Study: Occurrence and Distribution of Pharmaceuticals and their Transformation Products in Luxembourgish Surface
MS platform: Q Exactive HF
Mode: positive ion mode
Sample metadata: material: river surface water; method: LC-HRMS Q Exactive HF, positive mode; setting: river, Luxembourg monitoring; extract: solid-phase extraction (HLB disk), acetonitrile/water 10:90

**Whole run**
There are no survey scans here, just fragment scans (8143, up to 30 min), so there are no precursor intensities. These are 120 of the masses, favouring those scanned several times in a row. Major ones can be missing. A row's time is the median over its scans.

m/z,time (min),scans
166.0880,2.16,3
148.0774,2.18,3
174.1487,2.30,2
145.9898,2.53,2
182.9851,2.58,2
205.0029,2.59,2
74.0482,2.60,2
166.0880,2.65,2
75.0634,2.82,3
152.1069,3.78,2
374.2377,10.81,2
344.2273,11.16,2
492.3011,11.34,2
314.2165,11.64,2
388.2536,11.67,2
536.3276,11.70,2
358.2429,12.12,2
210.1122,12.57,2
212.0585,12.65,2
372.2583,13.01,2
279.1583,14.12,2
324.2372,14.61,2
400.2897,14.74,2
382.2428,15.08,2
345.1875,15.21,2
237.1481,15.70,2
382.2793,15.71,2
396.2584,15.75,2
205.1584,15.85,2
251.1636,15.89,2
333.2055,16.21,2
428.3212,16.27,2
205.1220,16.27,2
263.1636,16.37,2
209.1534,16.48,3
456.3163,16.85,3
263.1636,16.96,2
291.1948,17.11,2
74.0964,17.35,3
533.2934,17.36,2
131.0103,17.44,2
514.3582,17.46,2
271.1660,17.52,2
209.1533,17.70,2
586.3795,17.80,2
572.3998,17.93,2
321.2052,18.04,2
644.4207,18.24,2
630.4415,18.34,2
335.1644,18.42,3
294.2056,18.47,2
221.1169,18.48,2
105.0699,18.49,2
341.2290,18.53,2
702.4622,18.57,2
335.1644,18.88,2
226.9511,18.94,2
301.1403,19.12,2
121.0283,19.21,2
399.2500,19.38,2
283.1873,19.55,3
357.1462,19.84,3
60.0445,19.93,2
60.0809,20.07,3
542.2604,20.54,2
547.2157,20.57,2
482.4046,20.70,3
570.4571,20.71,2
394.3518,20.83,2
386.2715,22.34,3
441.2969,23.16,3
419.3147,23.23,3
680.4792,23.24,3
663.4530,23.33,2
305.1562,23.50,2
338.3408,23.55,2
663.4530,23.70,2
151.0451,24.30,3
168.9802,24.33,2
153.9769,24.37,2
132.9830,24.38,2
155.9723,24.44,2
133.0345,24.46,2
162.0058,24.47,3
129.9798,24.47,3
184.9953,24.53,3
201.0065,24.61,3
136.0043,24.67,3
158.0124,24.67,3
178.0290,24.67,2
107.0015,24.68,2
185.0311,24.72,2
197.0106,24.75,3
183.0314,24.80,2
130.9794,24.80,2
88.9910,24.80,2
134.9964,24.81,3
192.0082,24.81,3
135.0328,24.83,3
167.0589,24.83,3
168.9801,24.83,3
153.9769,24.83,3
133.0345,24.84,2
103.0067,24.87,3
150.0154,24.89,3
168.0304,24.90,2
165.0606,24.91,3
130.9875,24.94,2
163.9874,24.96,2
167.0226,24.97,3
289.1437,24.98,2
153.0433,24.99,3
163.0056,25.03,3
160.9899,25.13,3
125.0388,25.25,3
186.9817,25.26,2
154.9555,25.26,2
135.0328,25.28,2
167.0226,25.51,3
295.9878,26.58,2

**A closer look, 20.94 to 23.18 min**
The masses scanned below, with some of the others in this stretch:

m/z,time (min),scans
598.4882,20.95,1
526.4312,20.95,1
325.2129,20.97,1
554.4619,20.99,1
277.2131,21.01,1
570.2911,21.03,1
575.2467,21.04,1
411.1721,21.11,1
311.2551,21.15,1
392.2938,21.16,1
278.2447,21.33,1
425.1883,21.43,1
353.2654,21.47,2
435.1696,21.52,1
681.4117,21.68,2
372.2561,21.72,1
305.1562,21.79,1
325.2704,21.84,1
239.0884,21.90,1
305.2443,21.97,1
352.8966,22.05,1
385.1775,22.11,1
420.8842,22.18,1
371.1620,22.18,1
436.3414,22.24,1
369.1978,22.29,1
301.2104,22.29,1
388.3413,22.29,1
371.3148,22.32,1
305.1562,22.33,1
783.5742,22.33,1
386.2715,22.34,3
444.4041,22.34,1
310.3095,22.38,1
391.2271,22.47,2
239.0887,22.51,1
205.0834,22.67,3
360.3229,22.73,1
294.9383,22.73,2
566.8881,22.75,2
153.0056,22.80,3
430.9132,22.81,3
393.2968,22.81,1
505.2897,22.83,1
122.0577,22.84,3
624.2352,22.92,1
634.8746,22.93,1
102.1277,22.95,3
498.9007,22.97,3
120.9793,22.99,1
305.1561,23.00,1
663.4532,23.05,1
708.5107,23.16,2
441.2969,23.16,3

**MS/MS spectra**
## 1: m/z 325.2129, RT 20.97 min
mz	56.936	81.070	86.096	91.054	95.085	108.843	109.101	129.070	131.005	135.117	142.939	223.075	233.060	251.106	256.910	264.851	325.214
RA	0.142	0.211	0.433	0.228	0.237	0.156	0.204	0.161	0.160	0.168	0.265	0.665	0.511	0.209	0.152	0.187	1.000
Fragments with one fitting formula: 135.117 C10H15+, 129.070 C10H9+, 109.101 C8H13+, 95.085 C7H11+, 91.054 C7H7+, 86.096 C5H12N+, 81.070 C6H9+.

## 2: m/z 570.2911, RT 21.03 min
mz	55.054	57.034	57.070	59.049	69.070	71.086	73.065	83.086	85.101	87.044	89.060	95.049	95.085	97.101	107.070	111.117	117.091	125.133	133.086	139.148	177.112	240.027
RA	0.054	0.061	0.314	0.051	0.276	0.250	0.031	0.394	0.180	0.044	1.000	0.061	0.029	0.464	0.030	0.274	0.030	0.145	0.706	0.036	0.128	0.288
Formula candidates: C28H44NO11+, score 0.71. Top candidate: [M+NH4]+ of C28H40O11. If C28H44NO11+: fragment formulas: 177.112 C8H17O4+, 133.086 C6H13O3+, 125.133 C9H17+, 111.117 C8H15+, 97.101 C7H13+, 95.049 C6H7O+, 89.060 C4H9O2+, 87.044 C4H7O2+, 85.101 C6H13+, 83.086 C6H11+, 71.086 C5H11+, 69.070 C5H9+, 59.049 C3H7O+, 57.070 C4H9+, 57.034 C3H5O+, 55.054 C4H7+.

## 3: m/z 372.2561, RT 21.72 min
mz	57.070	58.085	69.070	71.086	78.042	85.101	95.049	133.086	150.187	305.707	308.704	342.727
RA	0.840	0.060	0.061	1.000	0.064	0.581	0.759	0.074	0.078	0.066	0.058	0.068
Formula candidates: C20H38NO3S+, score 0.59. Top candidate: [M+H]+ of C20H37NO3S. If C20H38NO3S+: assigned product ions: 95.049 C6H7O+, 85.101 C6H13+, 71.086 C5H11+, 69.070 C5H9+, 57.070 C4H9+.

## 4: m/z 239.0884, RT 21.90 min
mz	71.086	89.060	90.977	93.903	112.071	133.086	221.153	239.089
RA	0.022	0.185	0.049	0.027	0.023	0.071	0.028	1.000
Fragments with one fitting formula: 133.086 C6H13O3+, 89.060 C4H9O2+, 71.086 C5H11+.

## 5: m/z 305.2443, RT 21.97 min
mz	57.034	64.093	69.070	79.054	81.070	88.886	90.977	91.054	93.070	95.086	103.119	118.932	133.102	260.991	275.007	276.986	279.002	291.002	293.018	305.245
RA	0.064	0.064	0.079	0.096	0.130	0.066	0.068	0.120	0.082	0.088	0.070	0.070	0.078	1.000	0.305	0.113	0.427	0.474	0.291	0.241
Fragments with one fitting formula: 95.086 C7H11+, 93.070 C7H9+, 91.054 C7H7+, 81.070 C6H9+, 79.054 C6H7+, 69.070 C5H9+, 57.034 C3H5O+.

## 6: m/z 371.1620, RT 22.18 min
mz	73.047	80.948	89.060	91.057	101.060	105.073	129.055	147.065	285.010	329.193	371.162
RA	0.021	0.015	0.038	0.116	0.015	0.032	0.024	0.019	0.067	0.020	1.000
Fragments with one fitting formula: 129.055 C6H9O3+, 101.060 C5H9O2+, 89.060 C4H9O2+.

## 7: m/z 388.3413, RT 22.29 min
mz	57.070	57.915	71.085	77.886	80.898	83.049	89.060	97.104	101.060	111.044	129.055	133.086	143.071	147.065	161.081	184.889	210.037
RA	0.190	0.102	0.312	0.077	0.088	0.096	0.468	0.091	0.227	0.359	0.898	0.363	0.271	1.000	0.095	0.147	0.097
Likely Di(2-ethylhexyl) adipate, CCCCC(CC)COC(=O)CCCCC(=O)OCC(CC)CCCC (C22H42O4, [M+NH4]+).
Possible structures for C22H42O4 [M+NH4]+ (probability):
- Di(2-ethylhexyl) adipate, CCCCC(CC)COC(=O)CCCCC(=O)OCC(CC)CCCC (90%)
- something else (10%)
Peaks:
- 57.070 C4H9+ from *CCCC
- 71.085 C5H11+
- 83.049 C5H7O+
- 101.060 C5H9O2+
- 111.044 C6H7O2+
- 129.055 C6H9O3+
- 143.071 C7H11O3+
- 147.065 C6H11O4+
- 161.081 C7H13O4+

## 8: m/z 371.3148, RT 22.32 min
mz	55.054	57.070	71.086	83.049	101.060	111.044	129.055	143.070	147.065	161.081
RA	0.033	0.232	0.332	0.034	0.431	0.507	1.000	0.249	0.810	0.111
Elutes with scan 7, and the two masses fit one molecule, C22H42O4, as [M+NH4]+ there and [M+H]+ here. Level 2: Di(2-ethylhexyl) adipate | C22H42O4 | [M+H]+ | CCCCC(CC)COC(=O)CCCCC(=O)OCC(CC)CCCC.
Peaks:
- 55.054 C4H7+
- 57.070 C4H9+ from *CCCC
- 71.086 C5H11+
- 83.049 C5H7O+
- 101.060 C5H9O2+
- 111.044 C6H7O2+
- 129.055 C6H9O3+
- 147.065 C6H11O4+

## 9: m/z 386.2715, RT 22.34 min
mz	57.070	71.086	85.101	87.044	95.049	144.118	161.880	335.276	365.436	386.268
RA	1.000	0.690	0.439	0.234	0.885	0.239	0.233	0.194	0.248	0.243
Formula candidates: C21H40NO3S+, score 0.27. Fragments with one fitting formula: 95.049 C6H7O+, 87.044 C4H7O2+, 85.101 C6H13+, 71.086 C5H11+, 57.070 C4H9+.

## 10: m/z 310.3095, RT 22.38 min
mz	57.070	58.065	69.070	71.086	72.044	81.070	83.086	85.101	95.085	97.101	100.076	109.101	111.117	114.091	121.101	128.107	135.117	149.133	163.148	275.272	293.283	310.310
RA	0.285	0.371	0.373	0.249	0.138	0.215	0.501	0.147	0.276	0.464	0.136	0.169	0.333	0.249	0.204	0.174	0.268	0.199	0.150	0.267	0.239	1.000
Tentatively the lipid FA 20:1 amide (C20H39NO, [M+H]+).
Peaks:
- 57.070 C4H9+
- 58.065 C3H8N+
- 69.070 C5H9+
- 71.086 C5H11+
- 72.044 C3H6NO+
- 81.070 C6H9+
- 83.086 C6H11+
- 85.101 C6H13+
- 95.085 C7H11+
- 97.101 C7H13+
- 100.076 C5H10NO+
- 109.101 C8H13+
- 111.117 C8H15+
- 114.091 C6H12NO+
- 121.101 C9H13+
- 128.107 C7H14NO+
- 135.117 C10H15+
- 149.133 C11H17+
- 163.148 C12H19+
- 275.272 C20H35+ loss of H2O + NH3
- 293.283 C20H37O+ loss of NH3
- 310.310 C20H40NO+ precursor

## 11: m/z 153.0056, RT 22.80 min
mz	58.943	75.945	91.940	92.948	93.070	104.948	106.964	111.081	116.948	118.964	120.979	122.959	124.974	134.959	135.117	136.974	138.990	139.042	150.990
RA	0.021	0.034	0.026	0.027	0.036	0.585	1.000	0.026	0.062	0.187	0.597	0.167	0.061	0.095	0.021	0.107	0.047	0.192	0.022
Reads as inorganic or metal-containing ion.

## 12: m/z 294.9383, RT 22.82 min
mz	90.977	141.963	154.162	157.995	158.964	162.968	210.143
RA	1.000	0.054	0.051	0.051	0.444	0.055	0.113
Reads as salt cluster ion.

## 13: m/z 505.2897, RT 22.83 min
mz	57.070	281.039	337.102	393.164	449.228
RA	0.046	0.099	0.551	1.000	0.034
Ion formula probably C29H46O3PS+.
Possible structures for C29H45O3PS [M+H]+ (probability):
- CSP(=O)(Oc1ccc(C(C)(C)C)cc1C(C)(C)C)Oc1ccc(C(C)(C)C)cc1C(C)(C)C (in silico) (16%)
- something else (84%)
Peaks:
- 57.070 C4H9+
- 281.039 C13H14O3PS+
- 337.102 C17H22O3PS+
- 393.164 C21H30O3PS+

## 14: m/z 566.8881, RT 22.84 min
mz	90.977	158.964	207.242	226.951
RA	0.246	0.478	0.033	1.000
Reads as salt cluster ion.

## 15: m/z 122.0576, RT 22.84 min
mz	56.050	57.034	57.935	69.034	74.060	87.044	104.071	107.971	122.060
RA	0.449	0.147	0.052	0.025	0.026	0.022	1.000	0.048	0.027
Ion formula probably C7H8NO+.

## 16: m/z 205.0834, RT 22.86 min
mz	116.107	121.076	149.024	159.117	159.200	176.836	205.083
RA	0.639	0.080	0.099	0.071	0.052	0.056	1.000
Unknown.

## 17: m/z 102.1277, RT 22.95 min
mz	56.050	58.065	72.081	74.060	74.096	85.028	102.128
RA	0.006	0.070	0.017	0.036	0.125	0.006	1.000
Likely Triethylamine, CCN(CC)CC (C6H15N, [M+H]+). Class: Organonitrogen compounds.
Possible structures for C6H15N [M+H]+ (probability):
- Triethylamine, CCN(CC)CC (76%)
- something else (24%)
Peaks:
- 58.065 C3H8N+ loss of C3H8
- 72.081 C4H10N+ loss of C2H6
- 74.096 C4H12N+ loss of C2H4
- 102.128 C6H16N+ precursor

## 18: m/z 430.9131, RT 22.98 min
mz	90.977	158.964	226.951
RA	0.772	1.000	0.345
Reads as salt cluster ion.

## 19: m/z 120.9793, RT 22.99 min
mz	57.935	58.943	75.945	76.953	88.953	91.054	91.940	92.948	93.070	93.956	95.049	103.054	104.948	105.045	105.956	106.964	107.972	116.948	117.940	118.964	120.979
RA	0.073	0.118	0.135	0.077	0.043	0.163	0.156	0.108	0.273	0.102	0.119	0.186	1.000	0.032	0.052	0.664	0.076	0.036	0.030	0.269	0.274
Reads as inorganic or metal-containing ion.

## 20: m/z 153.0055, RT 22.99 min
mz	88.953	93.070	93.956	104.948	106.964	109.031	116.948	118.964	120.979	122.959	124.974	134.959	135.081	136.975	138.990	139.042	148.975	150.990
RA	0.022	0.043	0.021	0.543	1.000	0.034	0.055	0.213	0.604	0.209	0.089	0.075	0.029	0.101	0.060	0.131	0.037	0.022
Reads as inorganic or metal-containing ion.

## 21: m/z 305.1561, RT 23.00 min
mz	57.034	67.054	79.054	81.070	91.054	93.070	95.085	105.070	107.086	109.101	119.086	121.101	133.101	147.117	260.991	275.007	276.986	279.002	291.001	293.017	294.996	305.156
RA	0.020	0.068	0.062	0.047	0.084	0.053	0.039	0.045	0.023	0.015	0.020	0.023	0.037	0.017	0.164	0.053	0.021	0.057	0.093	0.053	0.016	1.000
Fragments with one fitting formula: 147.117 C11H15+, 133.101 C10H13+, 121.101 C9H13+, 119.086 C9H11+, 109.101 C8H13+, 107.086 C8H11+, 105.070 C8H9+, 95.085 C7H11+, 93.070 C7H9+, 91.054 C7H7+, 81.070 C6H9+, 79.054 C6H7+, 67.054 C5H7+, 57.034 C3H5O+.

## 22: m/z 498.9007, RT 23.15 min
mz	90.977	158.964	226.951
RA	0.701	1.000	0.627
Reads as salt cluster ion.

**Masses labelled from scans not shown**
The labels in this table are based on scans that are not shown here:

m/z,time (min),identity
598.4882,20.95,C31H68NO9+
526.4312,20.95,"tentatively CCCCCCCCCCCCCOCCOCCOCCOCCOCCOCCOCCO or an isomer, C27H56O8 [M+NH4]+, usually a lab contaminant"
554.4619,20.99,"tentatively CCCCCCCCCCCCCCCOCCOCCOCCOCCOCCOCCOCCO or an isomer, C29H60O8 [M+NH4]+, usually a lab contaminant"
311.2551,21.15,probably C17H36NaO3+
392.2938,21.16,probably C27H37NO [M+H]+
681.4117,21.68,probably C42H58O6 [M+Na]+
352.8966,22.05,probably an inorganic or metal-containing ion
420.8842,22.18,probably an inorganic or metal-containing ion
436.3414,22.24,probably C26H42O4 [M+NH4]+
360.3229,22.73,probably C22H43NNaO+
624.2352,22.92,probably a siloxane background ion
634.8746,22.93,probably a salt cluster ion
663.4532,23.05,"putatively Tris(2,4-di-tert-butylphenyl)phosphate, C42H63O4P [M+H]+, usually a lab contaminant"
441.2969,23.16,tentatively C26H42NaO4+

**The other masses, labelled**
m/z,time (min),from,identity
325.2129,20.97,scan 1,unlabelled
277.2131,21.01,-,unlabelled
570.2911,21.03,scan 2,unlabelled
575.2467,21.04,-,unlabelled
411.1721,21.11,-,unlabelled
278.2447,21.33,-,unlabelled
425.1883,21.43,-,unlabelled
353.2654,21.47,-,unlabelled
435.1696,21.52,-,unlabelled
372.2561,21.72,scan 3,unlabelled
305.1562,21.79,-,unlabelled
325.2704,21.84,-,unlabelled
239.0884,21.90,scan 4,unlabelled
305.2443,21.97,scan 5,unlabelled
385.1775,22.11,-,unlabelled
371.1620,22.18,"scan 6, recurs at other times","unlabelled (perhaps background, or a peak's tail)"
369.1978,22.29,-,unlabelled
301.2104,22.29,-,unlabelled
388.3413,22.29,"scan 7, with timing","probably [M+NH4]+ of the molecule that gives 371.3148 (putatively Di(2-ethylhexyl) adipate), usually a lab contaminant"
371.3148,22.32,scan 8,"putatively Di(2-ethylhexyl) adipate, C22H42O4 [M+H]+, usually a lab contaminant"
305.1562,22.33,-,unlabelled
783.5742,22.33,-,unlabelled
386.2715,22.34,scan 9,unlabelled
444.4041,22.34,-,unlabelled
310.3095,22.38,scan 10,"tentatively FA 20:1 amide, C20H39NO [M+H]+"
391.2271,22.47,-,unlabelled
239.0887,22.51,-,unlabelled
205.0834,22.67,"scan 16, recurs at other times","unlabelled (perhaps background, or a peak's tail)"
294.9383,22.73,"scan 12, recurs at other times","probably a salt cluster ion (perhaps background, or a peak's tail)"
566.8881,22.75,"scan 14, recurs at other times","probably a salt cluster ion (perhaps background, or a peak's tail)"
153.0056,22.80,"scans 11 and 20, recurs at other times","probably an inorganic or metal-containing ion (perhaps background, or a peak's tail)"
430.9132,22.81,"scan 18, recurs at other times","probably a salt cluster ion (perhaps background, or a peak's tail)"
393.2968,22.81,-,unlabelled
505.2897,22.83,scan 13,tentatively C29H46O3PS+
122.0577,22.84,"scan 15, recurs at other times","tentatively C7H8NO+ (perhaps background, or a peak's tail)"
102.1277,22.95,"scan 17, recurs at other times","likely Triethylamine, C6H15N [M+H]+, usually a lab contaminant (perhaps background, or a peak's tail)"
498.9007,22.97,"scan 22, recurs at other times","probably a salt cluster ion (perhaps background, or a peak's tail)"
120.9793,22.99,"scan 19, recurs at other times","probably an inorganic or metal-containing ion (perhaps background, or a peak's tail)"
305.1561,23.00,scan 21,unlabelled
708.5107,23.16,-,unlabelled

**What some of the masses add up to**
- At 22.32 min, 2 masses probably come from one molecule, putatively Di(2-ethylhexyl) adipate (C22H42O4), usually a lab contaminant: 371.3148 [M+H]+ and 388.3413 [M+NH4]+.